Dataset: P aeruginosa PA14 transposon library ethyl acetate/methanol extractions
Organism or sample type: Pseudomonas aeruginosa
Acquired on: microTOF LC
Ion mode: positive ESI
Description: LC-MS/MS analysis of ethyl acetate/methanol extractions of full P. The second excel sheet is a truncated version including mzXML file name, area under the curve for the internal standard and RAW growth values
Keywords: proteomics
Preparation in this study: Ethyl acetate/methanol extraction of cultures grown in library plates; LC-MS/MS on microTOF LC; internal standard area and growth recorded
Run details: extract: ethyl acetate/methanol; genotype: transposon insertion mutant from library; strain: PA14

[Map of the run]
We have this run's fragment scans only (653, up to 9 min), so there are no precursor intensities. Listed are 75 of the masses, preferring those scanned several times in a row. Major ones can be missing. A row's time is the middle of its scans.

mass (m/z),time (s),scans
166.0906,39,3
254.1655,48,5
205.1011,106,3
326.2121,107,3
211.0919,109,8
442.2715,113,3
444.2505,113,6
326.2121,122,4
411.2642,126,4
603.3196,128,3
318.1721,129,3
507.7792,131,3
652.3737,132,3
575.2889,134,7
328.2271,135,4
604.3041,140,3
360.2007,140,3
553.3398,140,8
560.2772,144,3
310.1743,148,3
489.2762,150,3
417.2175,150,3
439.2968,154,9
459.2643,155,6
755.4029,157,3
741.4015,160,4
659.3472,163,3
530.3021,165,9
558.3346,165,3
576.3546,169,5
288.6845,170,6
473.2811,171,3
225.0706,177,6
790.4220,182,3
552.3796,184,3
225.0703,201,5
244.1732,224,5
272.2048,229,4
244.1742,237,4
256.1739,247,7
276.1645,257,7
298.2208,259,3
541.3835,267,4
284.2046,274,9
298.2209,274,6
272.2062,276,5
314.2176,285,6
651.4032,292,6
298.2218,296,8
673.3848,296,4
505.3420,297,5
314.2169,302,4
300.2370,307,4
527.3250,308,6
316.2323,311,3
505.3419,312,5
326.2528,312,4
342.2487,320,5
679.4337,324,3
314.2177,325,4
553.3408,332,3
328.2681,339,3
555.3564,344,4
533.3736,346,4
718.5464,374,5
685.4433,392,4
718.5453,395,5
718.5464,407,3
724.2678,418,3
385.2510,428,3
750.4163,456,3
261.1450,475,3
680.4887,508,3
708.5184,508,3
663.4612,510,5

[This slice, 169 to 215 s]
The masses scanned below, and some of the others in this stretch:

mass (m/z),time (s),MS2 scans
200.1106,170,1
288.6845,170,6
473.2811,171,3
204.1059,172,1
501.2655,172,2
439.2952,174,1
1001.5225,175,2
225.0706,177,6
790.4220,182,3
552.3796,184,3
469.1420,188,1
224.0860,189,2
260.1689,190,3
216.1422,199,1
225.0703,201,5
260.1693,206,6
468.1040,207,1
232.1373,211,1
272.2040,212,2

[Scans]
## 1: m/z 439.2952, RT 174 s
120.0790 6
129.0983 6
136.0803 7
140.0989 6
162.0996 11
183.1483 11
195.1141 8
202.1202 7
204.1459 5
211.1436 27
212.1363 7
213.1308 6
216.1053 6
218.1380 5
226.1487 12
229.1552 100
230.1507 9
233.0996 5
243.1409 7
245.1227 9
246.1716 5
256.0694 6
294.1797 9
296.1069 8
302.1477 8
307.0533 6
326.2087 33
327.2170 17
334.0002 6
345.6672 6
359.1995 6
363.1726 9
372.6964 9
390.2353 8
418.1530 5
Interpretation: Tentative composition C22H39N4O5+. A better scan would help confirm this.
Peak formulas, by exact mass:
- 120.0790 = C8H10N+
- 183.1483 = C10H19N2O+
- 195.1141 = C10H15N2O2+
- 211.1436 = C11H19N2O2+
- 218.1380 = C10H20NO4+
- 229.1552 = C11H21N2O3+
- 230.1507 = C10H20N3O3+
- 245.1227 = C9H17N4O4+ (loss of C13H22O)
- 246.1716 = C12H24NO4+ (loss of C10H15N3O)
- 294.1797 = C15H24N3O3+ (loss of C7H15NO2)
- 390.2353 = C21H32N3O4+

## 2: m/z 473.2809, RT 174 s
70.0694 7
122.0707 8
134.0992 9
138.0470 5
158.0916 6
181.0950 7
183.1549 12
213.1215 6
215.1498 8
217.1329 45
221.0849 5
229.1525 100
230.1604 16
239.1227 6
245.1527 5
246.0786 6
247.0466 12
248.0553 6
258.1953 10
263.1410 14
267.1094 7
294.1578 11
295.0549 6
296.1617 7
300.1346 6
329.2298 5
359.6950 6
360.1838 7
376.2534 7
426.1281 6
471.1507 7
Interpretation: Ion C25H37N4O5+, likely [M+H]+ of C25H36N4O5; structure open. A better scan would help confirm this.
Possible structures for C25H36N4O5 [M+H]+ (probability):
- 0.15 CCC(C)C(NC(=O)C1CCCN1C(=O)C(Cc1ccccc1)NC(=O)C1CCCN1)C(=O)O (in silico)
- 0.03 CC(C)CC(NC(=O)C1CCCN1C(=O)C(Cc1ccccc1)NC(=O)C1CCCN1)C(=O)O (in silico)
- 0.82 other
Peak formulas, by exact mass:
- 122.0707 = C6H8N3+
- 158.0916 = C6H12N3O2+
- 215.1498 = C9H19N4O2+
- 217.1329 = C13H17N2O+
- 229.1525 = C11H21N2O3+
- 245.1527 = C16H21O2+
- 247.0466 = C10H7N4O4+
- 248.0553 = C12H10NO5+
- 258.1953 = C16H24N3+
- 267.1094 = C11H15N4O4+
- 294.1578 = C18H20N3O+ (loss of C7H17NO4)
- 300.1346 = C16H18N3O3+ (loss of C9H19NO2)

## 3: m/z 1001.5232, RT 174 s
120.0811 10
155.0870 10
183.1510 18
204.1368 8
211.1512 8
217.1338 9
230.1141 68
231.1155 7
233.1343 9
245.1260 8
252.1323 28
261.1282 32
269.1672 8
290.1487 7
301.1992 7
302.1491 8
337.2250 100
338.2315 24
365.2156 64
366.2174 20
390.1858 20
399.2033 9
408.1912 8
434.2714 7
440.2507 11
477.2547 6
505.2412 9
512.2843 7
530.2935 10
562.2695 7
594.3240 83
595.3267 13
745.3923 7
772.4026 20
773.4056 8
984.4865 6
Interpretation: Tentative composition C50H69N10O12+. A better scan would help confirm this.
Possible structures for C50H68N10O12 [M+H]+ (probability):
- 0.13 CCC(C)C(NC(=O)C1CCCN1C(=O)CNC(=O)C1CCCN1C(=O)C(Cc1ccccc1)NC(=O)C1CCCN1C(=O)C(N)Cc1ccc(O)cc1)C(=O)N1CCCC1C(=O)NC(CC(N)=O)C(=O)O
- 0.87 other
Peak formulas, by exact mass:
- 120.0811 = C8H10N+
- 183.1510 = C10H19N2O+
- 217.1338 = C13H17N2O+
- 984.4865 = C50H66N9O12+ (loss of NH3)

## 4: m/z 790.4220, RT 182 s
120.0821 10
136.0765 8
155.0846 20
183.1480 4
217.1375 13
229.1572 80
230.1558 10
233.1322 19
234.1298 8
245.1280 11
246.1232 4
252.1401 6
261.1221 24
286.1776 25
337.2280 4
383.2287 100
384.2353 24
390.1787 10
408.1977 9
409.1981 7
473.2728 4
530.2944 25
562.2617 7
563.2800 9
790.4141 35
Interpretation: [M+H]+ of C41H55N7O9; probably CCC(C)C(NC(=O)C1CCCN1C(=O)CNC(=O)C1CCCN1C(=O)C(Cc1ccccc1)NC(=O)C1CCCN1C(=O)C(N)Cc1ccc(O)cc1)C(=O)O or a near isomer.
Peak formulas, by exact mass:
- 120.0821 = C8H10N+
- 136.0765 = C8H10NO+
- 155.0846 = C12H11+
- 183.1480 = C10H19N2O+
- 230.1558 = C15H20NO+
- 233.1322 = C18H17+
- 245.1280 = C14H17N2O2+
- 246.1232 = C13H16N3O2+
- 337.2280 = C22H29N2O+
- 790.4141 = C41H56N7O9+ precursor

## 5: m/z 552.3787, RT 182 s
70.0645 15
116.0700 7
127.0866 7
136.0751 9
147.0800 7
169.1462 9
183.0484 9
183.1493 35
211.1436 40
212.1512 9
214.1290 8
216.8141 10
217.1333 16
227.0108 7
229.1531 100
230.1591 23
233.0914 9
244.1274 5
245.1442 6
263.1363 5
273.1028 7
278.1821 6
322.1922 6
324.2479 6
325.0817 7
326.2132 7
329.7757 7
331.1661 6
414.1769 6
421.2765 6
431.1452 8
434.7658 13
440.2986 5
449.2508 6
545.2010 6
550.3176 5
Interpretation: Tentative composition C28H50N5O6+.
Possible structures for C28H49N5O6 [M+H]+ (probability):
- 0.15 CCC(C)C(N)C(=O)N1CCCC1C(=O)NC(C(=O)N1CCCC1C(=O)NC(C(=O)O)C(C)CC)C(C)CC (in silico)
- 0.85 other
Peak formulas, by exact mass:
- 70.0645 = C4H8N+
- 116.0700 = C5H10NO2+
- 127.0866 = C6H11N2O+
- 136.0751 = C8H10NO+
- 147.0800 = C10H11O+
- 183.1493 = C10H19N2O+
- 211.1436 = C11H19N2O2+
- 212.1512 = C9H18N5O+
- 214.1290 = C8H16N5O2+
- 217.1333 = C13H17N2O+
- 229.1531 = C11H21N2O3+
- 233.0914 = C12H13N2O3+
- 273.1028 = C18H13N2O+
- 278.1821 = C10H24N5O4+
- 324.2479 = C14H34N3O5+
- 421.2765 = C22H37N4O4+ (loss of C6H13NO2)

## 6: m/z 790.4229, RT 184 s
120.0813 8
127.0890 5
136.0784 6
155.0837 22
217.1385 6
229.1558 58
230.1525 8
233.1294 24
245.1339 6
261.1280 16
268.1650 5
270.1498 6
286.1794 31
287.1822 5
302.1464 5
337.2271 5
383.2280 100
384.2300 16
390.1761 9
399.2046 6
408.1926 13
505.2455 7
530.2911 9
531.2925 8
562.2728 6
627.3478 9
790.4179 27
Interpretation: Tentative composition C41H56N7O9+. A better scan would help confirm this.
Possible structures for C41H55N7O9 [M+H]+ (probability):
- 0.36 CCC(C)C(NC(=O)C1CCCN1C(=O)CNC(=O)C1CCCN1C(=O)C(Cc1ccccc1)NC(=O)C1CCCN1C(=O)C(N)Cc1ccc(O)cc1)C(=O)O
- 0.64 other
Peak formulas, by exact mass:
- 120.0813 = C8H10N+
- 155.0837 = C12H11+
- 217.1385 = C7H17N6O2+
- 229.1558 = C11H21N2O3+
- 233.1294 = C13H17N2O2+
- 268.1650 = C13H22N3O3+
- 790.4179 = C41H56N7O9+ precursor

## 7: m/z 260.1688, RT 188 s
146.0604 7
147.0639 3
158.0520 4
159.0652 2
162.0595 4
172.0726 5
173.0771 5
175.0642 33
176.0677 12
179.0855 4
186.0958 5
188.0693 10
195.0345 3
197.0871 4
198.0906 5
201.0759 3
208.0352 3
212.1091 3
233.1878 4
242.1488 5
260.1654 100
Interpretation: Probably not a sample metabolite as such: calcium adduct ion, CaC15H26N+. A better scan would help confirm this.

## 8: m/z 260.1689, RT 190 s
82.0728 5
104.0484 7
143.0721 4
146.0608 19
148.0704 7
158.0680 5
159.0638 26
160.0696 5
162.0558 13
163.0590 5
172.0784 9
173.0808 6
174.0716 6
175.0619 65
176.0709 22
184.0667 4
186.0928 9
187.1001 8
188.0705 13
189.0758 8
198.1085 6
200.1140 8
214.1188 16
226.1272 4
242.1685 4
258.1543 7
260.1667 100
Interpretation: Probably not a sample metabolite as such: calcium adduct ion, CaC15H26N+. A better scan would help confirm this.

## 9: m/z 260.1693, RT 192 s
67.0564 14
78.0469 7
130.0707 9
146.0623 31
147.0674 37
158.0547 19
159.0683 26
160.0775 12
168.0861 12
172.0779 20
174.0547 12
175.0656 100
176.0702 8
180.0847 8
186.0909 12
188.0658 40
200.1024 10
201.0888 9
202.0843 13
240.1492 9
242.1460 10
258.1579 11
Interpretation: Probably not a sample metabolite as such: calcium adduct ion, CaC15H26N+. A better scan would help confirm this.

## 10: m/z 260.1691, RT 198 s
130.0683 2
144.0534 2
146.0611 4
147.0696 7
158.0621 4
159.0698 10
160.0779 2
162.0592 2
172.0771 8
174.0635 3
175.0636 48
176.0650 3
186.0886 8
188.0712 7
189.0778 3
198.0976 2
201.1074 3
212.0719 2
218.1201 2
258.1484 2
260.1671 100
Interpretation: Probably not a sample metabolite as such: calcium adduct ion, CaC15H26N+.

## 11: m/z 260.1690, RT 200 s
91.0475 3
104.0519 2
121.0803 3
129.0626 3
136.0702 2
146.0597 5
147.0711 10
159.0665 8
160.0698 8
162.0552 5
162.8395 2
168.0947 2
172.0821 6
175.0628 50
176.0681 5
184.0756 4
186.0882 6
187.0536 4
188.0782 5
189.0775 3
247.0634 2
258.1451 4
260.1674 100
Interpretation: Probably not a sample metabolite as such: calcium adduct ion, CaC15H26N+. A better scan would help confirm this.

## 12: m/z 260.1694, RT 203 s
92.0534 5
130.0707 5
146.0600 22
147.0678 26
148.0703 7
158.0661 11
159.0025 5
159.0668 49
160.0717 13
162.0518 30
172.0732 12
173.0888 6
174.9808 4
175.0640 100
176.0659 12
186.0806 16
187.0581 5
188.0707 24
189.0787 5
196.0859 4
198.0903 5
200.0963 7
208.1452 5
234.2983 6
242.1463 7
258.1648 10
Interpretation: Probably not a sample metabolite as such: calcium adduct ion, CaC15H26N+.

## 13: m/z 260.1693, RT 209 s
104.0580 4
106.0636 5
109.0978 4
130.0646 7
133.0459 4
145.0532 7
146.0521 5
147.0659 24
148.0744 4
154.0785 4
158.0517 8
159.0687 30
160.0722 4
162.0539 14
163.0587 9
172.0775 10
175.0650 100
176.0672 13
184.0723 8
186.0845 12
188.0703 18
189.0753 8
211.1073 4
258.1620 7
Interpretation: Probably not a sample metabolite as such: calcium adduct ion, CaC15H26N+. A better scan would help confirm this.

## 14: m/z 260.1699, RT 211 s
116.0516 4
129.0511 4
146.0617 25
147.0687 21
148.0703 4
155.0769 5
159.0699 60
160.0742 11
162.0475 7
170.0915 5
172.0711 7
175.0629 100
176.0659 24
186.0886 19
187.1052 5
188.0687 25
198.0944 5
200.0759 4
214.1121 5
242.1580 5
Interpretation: Probably not a sample metabolite as such: calcium adduct ion, CaC15H26N+.

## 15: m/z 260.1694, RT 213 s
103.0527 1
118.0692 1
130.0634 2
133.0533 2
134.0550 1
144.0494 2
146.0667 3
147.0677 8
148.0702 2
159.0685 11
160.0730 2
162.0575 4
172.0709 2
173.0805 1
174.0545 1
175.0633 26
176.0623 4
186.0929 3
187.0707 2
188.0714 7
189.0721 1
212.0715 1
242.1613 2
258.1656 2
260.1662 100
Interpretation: Probably not a sample metabolite as such: calcium adduct ion, CaC15H26N+. A better scan would help confirm this.

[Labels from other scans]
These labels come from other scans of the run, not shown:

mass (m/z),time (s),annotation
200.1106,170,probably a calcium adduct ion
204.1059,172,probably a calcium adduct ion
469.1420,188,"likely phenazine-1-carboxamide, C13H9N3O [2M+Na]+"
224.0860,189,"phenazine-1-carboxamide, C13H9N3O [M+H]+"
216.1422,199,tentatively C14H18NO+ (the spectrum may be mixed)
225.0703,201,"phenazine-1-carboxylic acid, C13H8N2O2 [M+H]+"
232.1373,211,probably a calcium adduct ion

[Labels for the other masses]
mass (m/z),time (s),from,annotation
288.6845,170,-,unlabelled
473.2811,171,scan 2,probably C25H36N4O5 [M+H]+
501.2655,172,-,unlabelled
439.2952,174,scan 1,tentatively C22H39N4O5+
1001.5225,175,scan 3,tentatively C50H69N10O12+
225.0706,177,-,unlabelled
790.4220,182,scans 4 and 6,"likely CCC(C)C(NC(=O)C1CCCN1C(=O)CNC(=O)C1CCCN1C(=O)C(Cc1ccccc1)NC(=O)C1CCCN1C(=O)C(N)Cc1ccc(O)cc1)C(=O)O or an isomer, C41H55N7O9 [M+H]+"
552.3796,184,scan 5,tentatively C28H50N5O6+
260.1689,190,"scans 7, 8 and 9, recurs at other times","probably a calcium adduct ion (perhaps background, or a peak's tail)"
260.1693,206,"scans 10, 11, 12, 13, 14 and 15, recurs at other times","probably a calcium adduct ion (perhaps background, or a peak's tail)"
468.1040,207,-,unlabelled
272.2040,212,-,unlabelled